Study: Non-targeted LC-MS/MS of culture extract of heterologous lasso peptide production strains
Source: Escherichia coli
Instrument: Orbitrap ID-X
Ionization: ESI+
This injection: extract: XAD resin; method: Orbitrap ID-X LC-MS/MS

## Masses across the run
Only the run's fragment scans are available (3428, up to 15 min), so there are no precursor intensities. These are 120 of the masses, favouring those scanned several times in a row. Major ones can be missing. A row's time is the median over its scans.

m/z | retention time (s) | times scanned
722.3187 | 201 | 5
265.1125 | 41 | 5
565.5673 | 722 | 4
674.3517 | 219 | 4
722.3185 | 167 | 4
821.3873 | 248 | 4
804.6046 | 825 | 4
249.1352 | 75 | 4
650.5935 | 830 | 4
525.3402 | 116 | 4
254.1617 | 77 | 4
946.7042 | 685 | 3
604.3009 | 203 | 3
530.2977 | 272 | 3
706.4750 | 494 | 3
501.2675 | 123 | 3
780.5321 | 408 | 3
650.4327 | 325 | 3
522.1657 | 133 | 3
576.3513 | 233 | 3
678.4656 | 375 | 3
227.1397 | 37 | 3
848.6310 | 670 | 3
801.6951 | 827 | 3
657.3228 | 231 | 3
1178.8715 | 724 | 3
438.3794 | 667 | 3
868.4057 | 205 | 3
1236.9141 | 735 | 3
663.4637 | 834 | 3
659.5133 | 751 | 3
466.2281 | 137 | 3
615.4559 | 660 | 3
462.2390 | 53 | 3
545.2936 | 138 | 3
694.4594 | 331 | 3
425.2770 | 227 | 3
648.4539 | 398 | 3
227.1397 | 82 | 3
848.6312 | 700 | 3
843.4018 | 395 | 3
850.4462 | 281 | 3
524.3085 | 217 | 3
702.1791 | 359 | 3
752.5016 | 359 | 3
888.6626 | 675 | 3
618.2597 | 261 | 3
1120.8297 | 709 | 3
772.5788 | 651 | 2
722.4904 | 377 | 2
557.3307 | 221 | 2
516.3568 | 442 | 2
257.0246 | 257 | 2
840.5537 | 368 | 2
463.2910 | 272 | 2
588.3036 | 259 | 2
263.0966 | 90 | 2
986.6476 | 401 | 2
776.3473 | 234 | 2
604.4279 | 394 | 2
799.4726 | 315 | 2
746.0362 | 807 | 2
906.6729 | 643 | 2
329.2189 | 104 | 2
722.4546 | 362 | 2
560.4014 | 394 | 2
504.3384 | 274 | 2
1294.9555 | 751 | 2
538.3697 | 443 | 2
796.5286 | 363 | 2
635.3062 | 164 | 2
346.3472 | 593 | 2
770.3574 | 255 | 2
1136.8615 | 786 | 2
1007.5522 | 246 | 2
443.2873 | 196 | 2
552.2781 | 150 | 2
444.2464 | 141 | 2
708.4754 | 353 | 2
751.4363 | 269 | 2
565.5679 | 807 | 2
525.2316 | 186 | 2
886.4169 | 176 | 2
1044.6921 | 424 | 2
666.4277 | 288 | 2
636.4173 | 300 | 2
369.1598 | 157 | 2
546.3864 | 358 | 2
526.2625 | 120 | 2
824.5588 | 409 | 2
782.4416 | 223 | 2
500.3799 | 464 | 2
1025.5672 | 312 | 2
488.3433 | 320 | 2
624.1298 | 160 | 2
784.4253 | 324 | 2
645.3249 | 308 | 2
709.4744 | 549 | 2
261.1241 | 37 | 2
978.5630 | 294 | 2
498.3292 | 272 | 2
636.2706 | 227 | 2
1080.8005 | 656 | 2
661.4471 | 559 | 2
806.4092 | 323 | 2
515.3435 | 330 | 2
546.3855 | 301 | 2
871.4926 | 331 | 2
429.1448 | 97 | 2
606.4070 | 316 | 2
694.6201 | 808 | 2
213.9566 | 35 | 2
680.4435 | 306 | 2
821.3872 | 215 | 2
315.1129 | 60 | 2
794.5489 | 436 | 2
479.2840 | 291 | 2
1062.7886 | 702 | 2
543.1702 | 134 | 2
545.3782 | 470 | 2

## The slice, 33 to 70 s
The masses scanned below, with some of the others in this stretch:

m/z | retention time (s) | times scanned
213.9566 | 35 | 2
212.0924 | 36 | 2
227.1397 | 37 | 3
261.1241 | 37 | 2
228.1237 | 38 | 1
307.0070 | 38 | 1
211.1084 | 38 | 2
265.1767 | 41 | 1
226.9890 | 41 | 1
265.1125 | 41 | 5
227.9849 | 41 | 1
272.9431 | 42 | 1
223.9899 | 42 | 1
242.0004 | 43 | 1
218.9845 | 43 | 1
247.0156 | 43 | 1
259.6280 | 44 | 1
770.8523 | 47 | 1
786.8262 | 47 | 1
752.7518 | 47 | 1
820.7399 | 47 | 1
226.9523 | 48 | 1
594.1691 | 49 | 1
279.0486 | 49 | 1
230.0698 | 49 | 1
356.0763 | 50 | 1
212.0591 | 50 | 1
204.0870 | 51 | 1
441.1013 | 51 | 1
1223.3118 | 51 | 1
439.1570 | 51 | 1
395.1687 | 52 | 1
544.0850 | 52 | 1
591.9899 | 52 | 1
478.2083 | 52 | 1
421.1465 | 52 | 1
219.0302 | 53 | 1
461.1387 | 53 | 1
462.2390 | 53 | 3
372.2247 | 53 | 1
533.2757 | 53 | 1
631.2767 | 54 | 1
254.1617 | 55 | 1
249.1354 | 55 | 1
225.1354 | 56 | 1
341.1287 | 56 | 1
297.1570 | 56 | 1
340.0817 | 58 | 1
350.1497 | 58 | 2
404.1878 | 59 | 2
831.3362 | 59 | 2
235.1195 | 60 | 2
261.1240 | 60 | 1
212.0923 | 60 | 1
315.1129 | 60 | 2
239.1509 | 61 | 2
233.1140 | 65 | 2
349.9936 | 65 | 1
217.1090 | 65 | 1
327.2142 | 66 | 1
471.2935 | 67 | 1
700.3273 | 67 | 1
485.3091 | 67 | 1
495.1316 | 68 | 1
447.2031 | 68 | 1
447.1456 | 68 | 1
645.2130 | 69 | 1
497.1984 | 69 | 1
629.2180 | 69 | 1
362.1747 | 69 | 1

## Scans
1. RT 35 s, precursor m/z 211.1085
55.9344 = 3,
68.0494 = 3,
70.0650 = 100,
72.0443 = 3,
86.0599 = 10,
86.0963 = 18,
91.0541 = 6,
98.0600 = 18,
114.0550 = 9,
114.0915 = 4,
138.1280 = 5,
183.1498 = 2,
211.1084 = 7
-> C10H15N2O3+; most likely C10H14N2O3 as [M+H]+. No structure assigned. Class: Carboxylic acids and derivatives.
Ranked candidates for C10H14N2O3 [M+H]+:
- Cyclic-Pro-hyp, O=C1C2CC(O)CN2C(=O)C2CCCN12: 35%
- not listed: 65%
Fragment ions:
- m/z 70.0650 C4H8N+
- m/z 86.0599 C4H8NO+
- m/z 86.0963 C5H12N+
- m/z 91.0541 C7H7+
- m/z 98.0600 C5H8NO+
- m/z 114.0550 C5H8NO2+
- m/z 114.0915 C6H12NO+
- m/z 211.1084 C10H15N2O3+ precursor

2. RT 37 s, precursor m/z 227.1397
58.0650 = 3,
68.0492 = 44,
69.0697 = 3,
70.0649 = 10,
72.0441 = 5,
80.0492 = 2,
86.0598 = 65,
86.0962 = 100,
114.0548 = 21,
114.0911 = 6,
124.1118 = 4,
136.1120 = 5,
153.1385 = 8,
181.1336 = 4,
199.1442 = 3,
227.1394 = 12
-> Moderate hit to cyclo(L-Leu-L-4-Hyp), CC(C)CC1NC(=O)C2CC(O)CN2C1=O; C11H18N2O3 as [M+H]+. The formula is firmer than the structure.
Fragment ions:
- m/z 58.0650 C3H8N+
- m/z 68.0492 C4H6N+
- m/z 69.0697 C5H9+
- m/z 70.0649 C4H8N+
- m/z 72.0441 C3H6NO+
- m/z 80.0492 C5H6N+
- m/z 86.0598 C4H8NO+
- m/z 86.0962 C5H12N+
- m/z 114.0548 C5H8NO2+
- m/z 114.0911 C6H12NO+
- m/z 124.1118 C8H14N+
- m/z 136.1120 C9H14N+
- m/z 153.1385 C9H17N2+
- m/z 181.1336 C10H17N2O+
- m/z 199.1442 C10H19N2O2+
- m/z 227.1394 C11H19N2O3+ precursor

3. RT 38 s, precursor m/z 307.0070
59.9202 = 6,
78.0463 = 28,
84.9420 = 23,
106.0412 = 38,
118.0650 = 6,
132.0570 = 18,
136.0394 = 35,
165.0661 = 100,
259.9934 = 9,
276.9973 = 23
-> Formula candidates: C11H13Cl2N2O2S+ 0.30; C13H12BrN2O2+ 0.11. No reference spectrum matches.

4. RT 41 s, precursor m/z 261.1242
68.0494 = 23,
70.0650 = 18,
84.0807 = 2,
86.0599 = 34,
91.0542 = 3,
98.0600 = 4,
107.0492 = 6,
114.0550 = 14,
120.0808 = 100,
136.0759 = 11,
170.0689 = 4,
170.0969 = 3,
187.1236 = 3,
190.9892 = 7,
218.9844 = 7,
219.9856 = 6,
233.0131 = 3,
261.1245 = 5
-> C14H17N2O3+; most likely C14H16N2O3 as [M+H]+. No structure assigned. Class: Carboxylic acids and derivatives.
Fragment ions:
- m/z 68.0494 C4H6N+
- m/z 70.0650 C4H8N+
- m/z 86.0599 C4H8NO+
- m/z 107.0492 C7H7O+
- m/z 114.0550 C5H8NO2+
- m/z 120.0808 C8H10N+
- m/z 136.0759 C8H10NO+
- m/z 261.1245 C14H17N2O3+ precursor

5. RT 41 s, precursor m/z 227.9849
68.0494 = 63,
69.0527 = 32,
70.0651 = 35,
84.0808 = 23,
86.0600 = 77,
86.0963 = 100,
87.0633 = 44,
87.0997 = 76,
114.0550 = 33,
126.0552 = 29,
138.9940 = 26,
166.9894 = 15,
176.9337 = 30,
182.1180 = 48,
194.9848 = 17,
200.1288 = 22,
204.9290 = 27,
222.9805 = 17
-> No confident formula. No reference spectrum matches.

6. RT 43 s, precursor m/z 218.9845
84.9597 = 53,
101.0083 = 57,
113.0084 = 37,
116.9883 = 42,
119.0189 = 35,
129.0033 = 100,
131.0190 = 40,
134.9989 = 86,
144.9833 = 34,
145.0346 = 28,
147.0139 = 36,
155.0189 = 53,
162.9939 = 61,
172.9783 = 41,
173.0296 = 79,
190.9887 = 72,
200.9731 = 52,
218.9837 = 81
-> Ion formula probably C11H4ClO3+. This ion alone may not settle the call. Much of the strong signal is not assigned to this ion.

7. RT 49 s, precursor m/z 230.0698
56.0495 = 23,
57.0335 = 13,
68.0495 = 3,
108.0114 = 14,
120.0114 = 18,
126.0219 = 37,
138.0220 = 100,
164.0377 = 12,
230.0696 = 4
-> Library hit: TES; C6H15NO6S; [M+H]+; O=S(=O)(O)CCNC(CO)(CO)CO.
Fragment ions:
- m/z 56.0495 C3H6N+
- m/z 57.0335 C3H5O+
- m/z 108.0114 C2H6NO2S+
- m/z 120.0114 C3H6NO2S+
- m/z 126.0219 C2H8NO3S+
- m/z 138.0220 C3H8NO3S+
- m/z 164.0377 C5H10NO3S+
- m/z 230.0696 C6H16NO6S+ precursor

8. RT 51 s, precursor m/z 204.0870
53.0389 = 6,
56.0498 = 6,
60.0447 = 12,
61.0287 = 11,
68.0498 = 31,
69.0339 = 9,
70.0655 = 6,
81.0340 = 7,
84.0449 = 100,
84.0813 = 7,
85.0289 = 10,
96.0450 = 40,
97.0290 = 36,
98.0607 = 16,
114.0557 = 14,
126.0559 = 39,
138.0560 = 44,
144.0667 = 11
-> Ion formula C8H14NO5+; adduct and structure open.
Fragment ions:
- m/z 53.0389 C4H5+
- m/z 56.0498 C3H6N+
- m/z 60.0447 C2H6NO+
- m/z 61.0287 C2H5O2+
- m/z 68.0498 C4H6N+
- m/z 69.0339 C4H5O+
- m/z 70.0655 C4H8N+
- m/z 81.0340 C5H5O+
- m/z 84.0449 C4H6NO+
- m/z 84.0813 C5H10N+
- m/z 85.0289 C4H5O2+
- m/z 96.0450 C5H6NO+
- m/z 97.0290 C5H5O2+
- m/z 98.0607 C5H8NO+
- m/z 114.0557 C5H8NO2+
- m/z 126.0559 C6H8NO2+
- m/z 138.0560 C7H8NO2+

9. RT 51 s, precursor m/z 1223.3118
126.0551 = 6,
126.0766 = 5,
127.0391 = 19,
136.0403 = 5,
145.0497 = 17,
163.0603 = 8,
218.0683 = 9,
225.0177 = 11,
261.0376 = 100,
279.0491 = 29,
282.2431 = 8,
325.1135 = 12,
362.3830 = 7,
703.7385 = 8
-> Low-mass fragments fit 163.0603 C6H11O5+, 145.0497 C6H9O4+, 127.0391 C6H7O3+, 126.0551 C6H8NO2+. No confident formula. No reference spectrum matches.

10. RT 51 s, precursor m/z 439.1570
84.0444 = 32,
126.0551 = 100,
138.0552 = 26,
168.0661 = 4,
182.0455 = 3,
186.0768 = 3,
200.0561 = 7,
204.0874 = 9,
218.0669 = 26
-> C16H27N2O12+; most likely C16H26N2O12 as [M+H]+. No structure assigned.
Fragment ions:
- m/z 84.0444 C4H6NO+
- m/z 126.0551 C6H8NO2+
- m/z 138.0552 C7H8NO2+
- m/z 200.0561 C8H10NO5+
- m/z 204.0874 C8H14NO5+
- m/z 218.0669 C8H12NO6+

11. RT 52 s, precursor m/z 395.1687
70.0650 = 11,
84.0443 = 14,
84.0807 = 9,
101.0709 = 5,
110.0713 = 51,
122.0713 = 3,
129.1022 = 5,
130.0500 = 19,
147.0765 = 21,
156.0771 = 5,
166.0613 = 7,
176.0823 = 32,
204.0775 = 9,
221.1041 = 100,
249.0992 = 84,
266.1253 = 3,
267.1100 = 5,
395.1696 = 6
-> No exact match. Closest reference: Thyrotropin releasing hormone, N=C(O)C1CCCN1C(=O)C(Cc1cnc[nH]1)N=C(O)C1CCC(O)=N1 ([M+H]+ 363.1775), shifted by +31.9898 (+O2). Ion C16H23N6O6+, neutral C16H22N6O6. Probably two more oxygens; the site is not known. Treat the relationship as a lead only.
Fragment ions:
- m/z 70.0650 C4H8N+
- m/z 84.0443 C4H6NO+
- m/z 110.0713 C5H8N3+
- m/z 122.0713 C6H8N3+
- m/z 147.0765 C5H11N2O3+
- m/z 166.0613 C7H8N3O2+
- m/z 176.0823 C9H10N3O+
- m/z 204.0775 C10H10N3O2+
- m/z 221.1041 C10H13N4O2+
- m/z 249.0992 C11H13N4O3+
- m/z 266.1253 C11H16N5O3+
- m/z 395.1696 C16H23N6O6+ precursor

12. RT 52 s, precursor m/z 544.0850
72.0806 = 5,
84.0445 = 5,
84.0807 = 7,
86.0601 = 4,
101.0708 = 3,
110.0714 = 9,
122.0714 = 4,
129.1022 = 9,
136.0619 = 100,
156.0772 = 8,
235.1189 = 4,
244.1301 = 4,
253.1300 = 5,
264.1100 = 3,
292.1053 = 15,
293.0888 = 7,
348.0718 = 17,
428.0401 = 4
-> C15H24N5O13P2+; most likely C15H23N5O13P2 as [M+H]+. No structure assigned. Class: Purine nucleotides.
Fragment ions:
- m/z 72.0806 C4H10N+
- m/z 84.0445 C4H6NO+
- m/z 84.0807 C5H10N+
- m/z 110.0714 C5H8N3+
- m/z 129.1022 C6H13N2O+
- m/z 136.0619 C5H6N5+
- m/z 156.0772 C6H10N3O2+
- m/z 235.1189 C11H15N4O2+
- m/z 253.1300 C11H17N4O3+

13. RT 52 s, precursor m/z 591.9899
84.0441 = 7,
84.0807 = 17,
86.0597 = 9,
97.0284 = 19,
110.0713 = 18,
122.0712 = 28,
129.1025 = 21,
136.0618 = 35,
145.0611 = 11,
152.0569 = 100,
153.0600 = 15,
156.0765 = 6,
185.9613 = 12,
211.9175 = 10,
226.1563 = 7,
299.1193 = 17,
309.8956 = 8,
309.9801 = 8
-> Low-mass fragments fit 156.0765 C6H10N3O2+, 145.0611 C5H9N2O3+, 136.0618 C5H6N5+, 129.1025 C6H13N2O+, 122.0712 C6H8N3+, 110.0713 C5H8N3+, 97.0284 C5H5O2+, 86.0597 C4H8NO+, 84.0807 C5H10N+, 84.0441 C4H6NO+. No confident formula. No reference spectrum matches.

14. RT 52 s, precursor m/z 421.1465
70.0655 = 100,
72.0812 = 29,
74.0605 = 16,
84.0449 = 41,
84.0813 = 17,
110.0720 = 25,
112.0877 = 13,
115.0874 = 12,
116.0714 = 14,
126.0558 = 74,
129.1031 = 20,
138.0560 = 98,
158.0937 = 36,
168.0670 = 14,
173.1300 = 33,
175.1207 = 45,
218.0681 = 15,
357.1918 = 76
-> Ion formula C16H25N2O11+; adduct and structure open. This ion alone may not settle the call.
Fragment ions:
- m/z 70.0655 C4H8N+
- m/z 72.0812 C4H10N+
- m/z 74.0605 C3H8NO+
- m/z 84.0449 C4H6NO+
- m/z 84.0813 C5H10N+
- m/z 115.0874 C5H11N2O+
- m/z 116.0714 C5H10NO2+
- m/z 126.0558 C6H8NO2+
- m/z 129.1031 C6H13N2O+
- m/z 138.0560 C7H8NO2+
- m/z 218.0681 C11H10N2O3+•

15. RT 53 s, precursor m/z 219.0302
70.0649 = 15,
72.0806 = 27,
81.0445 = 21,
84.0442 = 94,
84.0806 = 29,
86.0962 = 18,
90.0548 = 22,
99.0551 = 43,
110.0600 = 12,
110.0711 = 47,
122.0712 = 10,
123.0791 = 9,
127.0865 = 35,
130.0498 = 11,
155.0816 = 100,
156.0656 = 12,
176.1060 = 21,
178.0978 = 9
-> Low-mass fragments fit 156.0656 C7H10NO3+, 81.0445 C4H5N2+. No confident formula. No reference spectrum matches.

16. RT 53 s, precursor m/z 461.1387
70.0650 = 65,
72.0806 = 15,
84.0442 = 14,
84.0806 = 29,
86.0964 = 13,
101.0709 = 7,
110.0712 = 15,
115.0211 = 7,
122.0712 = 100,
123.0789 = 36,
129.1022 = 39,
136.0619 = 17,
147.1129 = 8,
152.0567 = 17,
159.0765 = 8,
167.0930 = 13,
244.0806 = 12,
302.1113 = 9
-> Elutes with scan 10, and together they fit one molecule, C16H26N2O12, as [M+H]+ there and [M+Na]+ here. The ion is then C16H26N2NaO12+.
Fragment ions:
- m/z 70.0650 C4H8N+
- m/z 72.0806 C4H10N+
- m/z 84.0442 C4H6NO+
- m/z 84.0806 C5H10N+
- m/z 86.0964 C5H12N+
- m/z 101.0709 C4H9N2O+
- m/z 123.0789 C6H12NaO+
- m/z 129.1022 C6H13N2O+
- m/z 147.1129 C6H15N2O2+
- m/z 159.0765 C6H11N2O3+

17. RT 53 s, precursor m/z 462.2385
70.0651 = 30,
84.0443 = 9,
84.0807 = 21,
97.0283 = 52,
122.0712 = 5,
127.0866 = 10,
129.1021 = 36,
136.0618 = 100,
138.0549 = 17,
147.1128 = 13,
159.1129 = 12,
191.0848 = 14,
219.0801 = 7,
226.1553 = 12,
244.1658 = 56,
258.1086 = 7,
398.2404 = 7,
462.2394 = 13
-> C19H36N5O6S+; most likely C19H35N5O6S as [M+H]+. No structure assigned. This scan alone may not settle the call.
Fragment ions:
- m/z 70.0651 C4H8N+
- m/z 84.0443 C4H6NO+
- m/z 84.0807 C5H10N+
- m/z 97.0283 C5H5O2+
- m/z 122.0712 C6H8N3+
- m/z 127.0866 C6H11N2O+
- m/z 129.1021 C6H13N2O+
- m/z 136.0618 C5H6N5+
- m/z 138.0549 C7H8NO2+
- m/z 147.1128 C6H15N2O2+
- m/z 159.1129 C7H15N2O2+
- m/z 226.1553 C11H20N3O2+
- m/z 244.1658 C11H22N3O3+
- m/z 258.1086 C10H16N3O5+
- m/z 398.2404 C18H32N5O5+
- m/z 462.2394 C19H36N5O6S+ precursor

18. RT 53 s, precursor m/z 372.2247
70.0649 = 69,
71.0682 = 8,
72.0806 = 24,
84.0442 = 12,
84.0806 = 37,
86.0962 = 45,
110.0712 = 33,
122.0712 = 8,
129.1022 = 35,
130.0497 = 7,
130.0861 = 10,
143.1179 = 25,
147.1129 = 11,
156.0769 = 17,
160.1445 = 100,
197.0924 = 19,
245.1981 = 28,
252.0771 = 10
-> C16H30N5O5+; most likely C16H29N5O5 as [M+H]+. No structure assigned.
Fragment ions:
- m/z 70.0649 C4H8N+
- m/z 72.0806 C4H10N+
- m/z 84.0442 C4H6NO+
- m/z 84.0806 C5H10N+
- m/z 86.0962 C5H12N+
- m/z 110.0712 C5H8N3+
- m/z 122.0712 C6H8N3+
- m/z 129.1022 C6H13N2O+
- m/z 130.0497 C5H8NO3+
- m/z 130.0861 C6H12NO2+
- m/z 143.1179 C7H15N2O+
- m/z 147.1129 C6H15N2O2+
- m/z 156.0769 C6H10N3O2+
- m/z 160.1445 C7H18N3O+
- m/z 197.0924 C9H13N2O3+
- m/z 245.1981 C11H25N4O2+

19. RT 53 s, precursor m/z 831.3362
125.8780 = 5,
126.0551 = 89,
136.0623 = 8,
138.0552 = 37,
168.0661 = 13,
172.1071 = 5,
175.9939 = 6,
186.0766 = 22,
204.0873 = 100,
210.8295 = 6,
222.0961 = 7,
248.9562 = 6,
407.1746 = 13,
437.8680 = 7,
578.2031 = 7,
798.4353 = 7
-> C32H55N4O21+; most likely C32H54N4O21 as [M+H]+. No structure assigned.
Ranked candidates for C32H54N4O21 [M+H]+:
- N,N',N'',N'''-tetraacetylchitotetraose, CC(=O)NC1C(O)OC(CO)C(OC2OC(CO)C(OC3OC(CO)C(OC4OC(CO)C(O)C(O)C4NC(C)=O)C(O)C3NC(C)=O)C(O)C2NC(C)=O)C1O: 15%
- beta-GalpNAc-(1->4)-GlcpNAc-(1->3)-GalpNAc-(1->4)-GlcpNAc, CC(=O)NC1C(O)OC(CO)C(OC2OC(CO)C(O)C(OC3OC(CO)C(OC4OC(CO)C(O)C(O)C4NC(C)=O)C(O)C3NC(C)=O)C2NC(C)=O)C1O: 3%
- not listed: 82%
Fragment ions:
- m/z 126.0551 C6H8NO2+
- m/z 138.0552 C7H8NO2+
- m/z 168.0661 C8H10NO3+
- m/z 175.9939 C3H2N3O6+
- m/z 186.0766 C8H12NO4+
- m/z 204.0873 C8H14NO5+
- m/z 578.2031 C19H36N3O17+

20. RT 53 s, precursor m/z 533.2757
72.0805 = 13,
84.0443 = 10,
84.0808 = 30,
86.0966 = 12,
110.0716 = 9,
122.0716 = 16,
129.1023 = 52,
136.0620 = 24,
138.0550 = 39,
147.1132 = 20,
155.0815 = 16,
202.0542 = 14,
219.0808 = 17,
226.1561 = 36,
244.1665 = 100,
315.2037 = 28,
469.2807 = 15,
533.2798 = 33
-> C22H41N6O7S+; most likely C22H40N6O7S as [M+H]+. No structure assigned. Class: Polypeptides.
Fragment ions:
- m/z 72.0805 C4H10N+
- m/z 84.0443 C4H6NO+
- m/z 84.0808 C5H10N+
- m/z 86.0966 C5H12N+
- m/z 110.0716 C5H8N3+
- m/z 122.0716 C6H8N3+
- m/z 129.1023 C6H13N2O+
- m/z 136.0620 C5H6N5+
- m/z 138.0550 C7H8NO2+
- m/z 147.1132 C6H15N2O2+
- m/z 155.0815 C7H11N2O2+
- m/z 202.0542 C8H12NO3S+
- m/z 244.1665 C11H22N3O3+
- m/z 315.2037 C14H27N4O4+
- m/z 533.2798 C22H41N6O7S+ precursor

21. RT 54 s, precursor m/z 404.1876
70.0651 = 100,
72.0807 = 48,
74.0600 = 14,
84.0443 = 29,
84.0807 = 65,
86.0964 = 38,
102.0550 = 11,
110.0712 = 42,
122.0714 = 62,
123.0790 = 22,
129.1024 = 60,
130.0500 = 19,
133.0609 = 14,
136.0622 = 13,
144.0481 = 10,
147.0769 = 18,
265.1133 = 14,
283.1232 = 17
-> Low-mass fragments fit 147.0769 C5H11N2O3+, 130.0500 C5H8NO3+, 129.1024 C6H13N2O+, 122.0714 C6H8N3+, 110.0712 C5H8N3+, 102.0550 C4H8NO2+, 86.0964 C5H12N+, 84.0807 C5H10N+, 84.0443 C4H6NO+, 74.0600 C3H8NO+, 72.0807 C4H10N+, 70.0651 C4H8N+. No confident formula. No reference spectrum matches.

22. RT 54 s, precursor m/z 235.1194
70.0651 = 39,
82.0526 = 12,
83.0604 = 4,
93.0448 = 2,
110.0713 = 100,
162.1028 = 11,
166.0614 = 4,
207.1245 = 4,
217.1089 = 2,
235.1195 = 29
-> Cyclo(his-pro), C11H14N4O2, [M+H]+, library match (level 2). SMILES O=C1NC(Cc2cnc[nH]2)C(=O)N2CCCC12.
Fragment ions:
- m/z 70.0651 C4H8N+
- m/z 83.0604 C4H7N2+
- m/z 93.0448 C5H5N2+
- m/z 110.0713 C5H8N3+
- m/z 162.1028 C9H12N3+
- m/z 166.0614 C7H8N3O2+
- m/z 207.1245 C10H15N4O+
- m/z 217.1089 C11H13N4O+
- m/z 235.1195 C11H15N4O2+ precursor

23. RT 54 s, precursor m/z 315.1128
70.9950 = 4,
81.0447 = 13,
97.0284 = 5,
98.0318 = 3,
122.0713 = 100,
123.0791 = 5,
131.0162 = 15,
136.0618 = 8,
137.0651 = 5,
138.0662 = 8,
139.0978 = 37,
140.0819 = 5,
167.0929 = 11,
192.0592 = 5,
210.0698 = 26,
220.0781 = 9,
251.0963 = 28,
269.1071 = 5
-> Ion formula probably C12H19N4O4S+.
Ranked candidates for C12H18N4O4S [M+H]+:
- CC(=C(CCO)S(=O)O)N(C=O)Cc1cnc(C)nc1N: 12%
- not listed: 88%
Fragment ions:
- m/z 70.9950 C3H3S+
- m/z 81.0447 C4H5N2+
- m/z 97.0284 C5H5O2+
- m/z 122.0713 C6H8N3+
- m/z 131.0162 C5H7O2S+
- m/z 138.0662 C6H8N3O+
- m/z 139.0978 C6H11N4+
- m/z 140.0819 C6H10N3O+
- m/z 167.0929 C7H11N4O+
- m/z 192.0592 C9H10N3S+
- m/z 210.0698 C9H12N3OS+
- m/z 251.0963 C11H15N4OS+
- m/z 269.1071 C11H17N4O2S+

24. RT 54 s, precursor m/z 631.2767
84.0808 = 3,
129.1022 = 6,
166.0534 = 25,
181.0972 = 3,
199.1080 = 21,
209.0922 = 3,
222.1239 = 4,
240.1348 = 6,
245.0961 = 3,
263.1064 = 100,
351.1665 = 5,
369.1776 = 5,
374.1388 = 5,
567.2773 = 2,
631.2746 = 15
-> C26H43N6O10S+; most likely C26H42N6O10S as [M+H]+. No structure assigned.
Ranked candidates for C26H42N6O10S [M+H]+:
- CS(=O)CCC(NC(=O)C1CCCN1C(=O)C(CCC(=O)O)NC(=O)C(CCCCN)NC(=O)C1CCC(=O)N1)C(=O)O (in silico): 23%
- not listed: 77%
Fragment ions:
- m/z 129.1022 C6H13N2O+
- m/z 166.0534 C5H12NO3S+
- m/z 199.1080 C9H15N2O3+
- m/z 222.1239 C11H16N3O2+
- m/z 240.1348 C11H18N3O3+
- m/z 369.1776 C16H25N4O6+
- m/z 631.2746 C26H43N6O10S+ precursor

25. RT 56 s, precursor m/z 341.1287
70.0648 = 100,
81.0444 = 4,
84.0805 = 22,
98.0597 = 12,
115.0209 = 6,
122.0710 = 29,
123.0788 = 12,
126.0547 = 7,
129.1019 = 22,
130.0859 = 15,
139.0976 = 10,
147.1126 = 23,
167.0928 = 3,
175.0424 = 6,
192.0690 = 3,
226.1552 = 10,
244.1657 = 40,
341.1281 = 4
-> Low-mass fragments fit 147.1126 C6H15N2O2+, 139.0976 C6H11N4+, 126.0547 C6H8NO2+, 122.0710 C6H8N3+, 84.0805 C5H10N+, 70.0648 C4H8N+. No confident formula. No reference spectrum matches.

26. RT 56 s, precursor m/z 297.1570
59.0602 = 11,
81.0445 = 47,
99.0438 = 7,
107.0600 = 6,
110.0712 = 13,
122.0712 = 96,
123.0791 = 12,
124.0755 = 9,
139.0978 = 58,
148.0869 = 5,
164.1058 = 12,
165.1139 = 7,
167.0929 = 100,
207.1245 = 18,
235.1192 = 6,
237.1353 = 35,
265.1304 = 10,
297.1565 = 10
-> Neutral losses: C2H4O2 to 237.1353. Low-mass fragments fit 167.0929 C7H11N4O+, 139.0978 C6H11N4+, 124.0755 C7H10NO+, 122.0712 C6H8N3+, 110.0712 C5H8N3+, 107.0600 C6H7N2+, 99.0438 C5H7O2+, 81.0445 C4H5N2+, 59.0602 C2H7N2+. Formula candidates: C13H21N4O4+ 0.08. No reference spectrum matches.

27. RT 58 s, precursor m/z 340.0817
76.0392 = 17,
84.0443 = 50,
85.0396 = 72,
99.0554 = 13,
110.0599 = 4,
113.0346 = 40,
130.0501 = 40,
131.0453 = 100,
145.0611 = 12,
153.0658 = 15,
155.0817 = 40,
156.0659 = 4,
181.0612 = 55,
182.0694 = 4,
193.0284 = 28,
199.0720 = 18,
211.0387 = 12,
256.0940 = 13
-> Tentatively NC(CCC(=O)NC(CS(=O)O)C(=O)NCC(=O)O)C(=O)O or a related isomer (C10H17N3O8S, [M+H]+). Class: Carboxylic acids and derivatives.
Fragment ions:
- m/z 76.0392 C2H6NO2+
- m/z 84.0443 C4H6NO+
- m/z 85.0396 C3H5N2O+
- m/z 99.0554 C4H7N2O+
- m/z 113.0346 C4H5N2O2+
- m/z 130.0501 C5H8NO3+
- m/z 131.0453 C4H7N2O3+
- m/z 145.0611 C5H9N2O3+
- m/z 153.0658 C7H9N2O2+
- m/z 155.0817 C7H11N2O2+
- m/z 156.0659 C7H10NO3+
- m/z 181.0612 C8H9N2O3+
- m/z 193.0284 C5H9N2O4S+
- m/z 199.0720 C8H11N2O4+
- m/z 211.0387 C5H11N2O5S+
- m/z 256.0940 C10H14N3O5+

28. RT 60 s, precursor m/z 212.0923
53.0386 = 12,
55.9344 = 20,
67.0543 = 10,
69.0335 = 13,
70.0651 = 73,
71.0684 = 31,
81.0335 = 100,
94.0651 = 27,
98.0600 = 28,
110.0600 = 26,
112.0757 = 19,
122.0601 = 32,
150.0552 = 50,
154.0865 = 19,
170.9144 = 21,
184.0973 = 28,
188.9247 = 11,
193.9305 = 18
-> Ion formula C10H14NO4+; adduct and structure open.
Fragment ions:
- m/z 53.0386 C4H5+
- m/z 67.0543 C5H7+
- m/z 69.0335 C4H5O+
- m/z 70.0651 C4H8N+
- m/z 81.0335 C5H5O+
- m/z 94.0651 C6H8N+
- m/z 98.0600 C5H8NO+
- m/z 110.0600 C6H8NO+
- m/z 112.0757 C6H10NO+
- m/z 122.0601 C7H8NO+
- m/z 150.0552 C8H8NO2+
- m/z 154.0865 C8H12NO2+
- m/z 184.0973 C9H14NO3+

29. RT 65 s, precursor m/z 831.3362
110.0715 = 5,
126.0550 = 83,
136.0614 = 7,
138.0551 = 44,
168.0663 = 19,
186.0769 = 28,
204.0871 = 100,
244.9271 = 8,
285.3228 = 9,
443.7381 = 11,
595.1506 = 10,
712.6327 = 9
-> C32H55N4O21+; most likely C32H54N4O21 as [M+H]+. No structure assigned.
Ranked candidates for C32H54N4O21 [M+H]+:
- N,N',N'',N'''-tetraacetylchitotetraose, CC(=O)NC1C(O)OC(CO)C(OC2OC(CO)C(OC3OC(CO)C(OC4OC(CO)C(O)C(O)C4NC(C)=O)C(O)C3NC(C)=O)C(O)C2NC(C)=O)C1O: 15%
- beta-GalpNAc-(1->4)-GlcpNAc-(1->3)-GalpNAc-(1->4)-GlcpNAc, CC(=O)NC1C(O)OC(CO)C(OC2OC(CO)C(O)C(OC3OC(CO)C(OC4OC(CO)C(O)C(O)C4NC(C)=O)C(O)C3NC(C)=O)C2NC(C)=O)C1O: 3%
- not listed: 82%
Fragment ions:
- m/z 110.0715 C5H8N3+
- m/z 126.0550 C6H8NO2+
- m/z 136.0614 C4H10NO4+
- m/z 138.0551 C7H8NO2+
- m/z 168.0663 C8H10NO3+
- m/z 186.0769 C8H12NO4+
- m/z 204.0871 C8H14NO5+
- m/z 595.1506 C23H31O18+

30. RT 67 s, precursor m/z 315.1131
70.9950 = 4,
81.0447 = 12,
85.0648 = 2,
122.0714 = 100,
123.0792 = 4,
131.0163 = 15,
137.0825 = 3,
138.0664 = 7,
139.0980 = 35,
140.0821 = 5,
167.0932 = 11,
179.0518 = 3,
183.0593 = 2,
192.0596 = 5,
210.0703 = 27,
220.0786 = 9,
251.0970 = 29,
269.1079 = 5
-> Ion formula probably C12H19N4O4S+.
Ranked candidates for C12H18N4O4S [M+H]+:
- CC(=C(CCO)S(=O)O)N(C=O)Cc1cnc(C)nc1N: 12%
- not listed: 88%
Fragment ions:
- m/z 81.0447 C4H5N2+
- m/z 122.0714 C6H8N3+
- m/z 131.0163 C5H7O2S+
- m/z 138.0664 C6H8N3O+
- m/z 139.0980 C6H11N4+
- m/z 140.0821 C6H10N3O+
- m/z 167.0932 C7H11N4O+
- m/z 192.0596 C9H10N3S+
- m/z 210.0703 C9H12N3OS+
- m/z 251.0970 C11H15N4OS+
- m/z 269.1079 C11H17N4O2S+

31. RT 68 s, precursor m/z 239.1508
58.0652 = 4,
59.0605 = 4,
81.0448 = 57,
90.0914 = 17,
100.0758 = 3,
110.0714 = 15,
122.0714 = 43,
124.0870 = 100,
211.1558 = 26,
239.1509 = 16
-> Ion formula C11H19N4O2+; adduct and structure open.
Fragment ions:
- m/z 58.0652 C3H8N+
- m/z 81.0448 C4H5N2+
- m/z 90.0914 C4H12NO+
- m/z 110.0714 C5H8N3+
- m/z 122.0714 C6H8N3+
- m/z 124.0870 C6H10N3+
- m/z 211.1558 C10H19N4O+
- m/z 239.1509 C11H19N4O2+ precursor

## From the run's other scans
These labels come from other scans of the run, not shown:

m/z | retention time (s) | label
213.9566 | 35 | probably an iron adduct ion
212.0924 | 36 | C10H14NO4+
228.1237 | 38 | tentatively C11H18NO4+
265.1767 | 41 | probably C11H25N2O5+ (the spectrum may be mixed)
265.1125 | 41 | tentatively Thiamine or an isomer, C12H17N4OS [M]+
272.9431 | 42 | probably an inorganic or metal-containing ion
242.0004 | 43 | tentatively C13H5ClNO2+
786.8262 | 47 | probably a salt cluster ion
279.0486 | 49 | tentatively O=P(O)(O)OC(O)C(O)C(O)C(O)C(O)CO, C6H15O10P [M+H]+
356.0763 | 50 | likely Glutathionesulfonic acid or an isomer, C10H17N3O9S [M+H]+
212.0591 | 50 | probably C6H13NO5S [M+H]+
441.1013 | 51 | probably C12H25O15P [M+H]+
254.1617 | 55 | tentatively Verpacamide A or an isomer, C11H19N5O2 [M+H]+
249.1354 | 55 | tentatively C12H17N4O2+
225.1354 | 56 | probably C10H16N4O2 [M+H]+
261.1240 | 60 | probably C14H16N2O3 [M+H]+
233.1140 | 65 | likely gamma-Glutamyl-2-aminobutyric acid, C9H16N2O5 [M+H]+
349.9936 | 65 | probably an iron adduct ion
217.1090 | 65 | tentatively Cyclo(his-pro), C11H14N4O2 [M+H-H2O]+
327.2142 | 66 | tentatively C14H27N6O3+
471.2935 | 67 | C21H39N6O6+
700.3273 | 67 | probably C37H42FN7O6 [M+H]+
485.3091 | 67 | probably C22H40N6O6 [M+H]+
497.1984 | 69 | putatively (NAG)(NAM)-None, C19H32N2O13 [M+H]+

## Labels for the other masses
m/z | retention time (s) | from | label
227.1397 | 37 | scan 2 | tentatively cyclo(L-Leu-L-4-Hyp) or an isomer, C11H18N2O3 [M+H]+
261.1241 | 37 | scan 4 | probably C14H16N2O3 [M+H]+
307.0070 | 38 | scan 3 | no label
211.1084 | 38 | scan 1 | probably C10H14N2O3 [M+H]+
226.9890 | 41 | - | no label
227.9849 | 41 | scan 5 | no label
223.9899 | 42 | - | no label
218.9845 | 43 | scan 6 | tentatively C11H4ClO3+ (the spectrum may be mixed)
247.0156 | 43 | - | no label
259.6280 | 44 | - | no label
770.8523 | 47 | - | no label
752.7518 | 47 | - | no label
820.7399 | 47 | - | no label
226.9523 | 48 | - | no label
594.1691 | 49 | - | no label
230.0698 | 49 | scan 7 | putatively TES, C6H15NO6S [M+H]+, usually a lab contaminant
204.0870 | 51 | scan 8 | C8H14NO5+
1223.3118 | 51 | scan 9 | no label
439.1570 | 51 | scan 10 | probably C16H26N2O12 [M+H]+
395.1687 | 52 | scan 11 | probably C16H22N6O6 [M+H]+
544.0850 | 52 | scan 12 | probably C15H23N5O13P2 [M+H]+
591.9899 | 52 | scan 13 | no label
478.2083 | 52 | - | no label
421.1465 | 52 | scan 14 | probably C16H25N2O11+
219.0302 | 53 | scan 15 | no label
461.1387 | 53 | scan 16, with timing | probably [M+Na]+ of the molecule that gives 439.1570 (C16H26N2O12)
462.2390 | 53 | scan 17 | probably C19H35N5O6S [M+H]+
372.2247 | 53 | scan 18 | probably C16H29N5O5 [M+H]+
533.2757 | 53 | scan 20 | probably C22H40N6O7S [M+H]+
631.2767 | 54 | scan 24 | probably C26H42N6O10S [M+H]+
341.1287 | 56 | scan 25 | no label
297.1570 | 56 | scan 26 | no label
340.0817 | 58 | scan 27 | tentatively NC(CCC(=O)NC(CS(=O)O)C(=O)NCC(=O)O)C(=O)O or an isomer, C10H17N3O8S [M+H]+
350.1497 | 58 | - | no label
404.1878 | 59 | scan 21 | no label
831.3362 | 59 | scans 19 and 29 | probably C32H54N4O21 [M+H]+
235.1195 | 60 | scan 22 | putatively Cyclo(his-pro), C11H14N4O2 [M+H]+
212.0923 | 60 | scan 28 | C10H14NO4+
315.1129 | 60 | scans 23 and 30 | tentatively C12H19N4O4S+
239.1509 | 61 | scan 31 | C11H19N4O2+
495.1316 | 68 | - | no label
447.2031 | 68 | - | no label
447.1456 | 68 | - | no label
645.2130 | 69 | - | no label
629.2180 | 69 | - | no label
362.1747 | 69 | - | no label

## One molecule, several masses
- At 51 s, 2 masses probably come from one molecule, C16H26N2O12: 439.1570 [M+H]+ and 461.1387 [M+Na]+.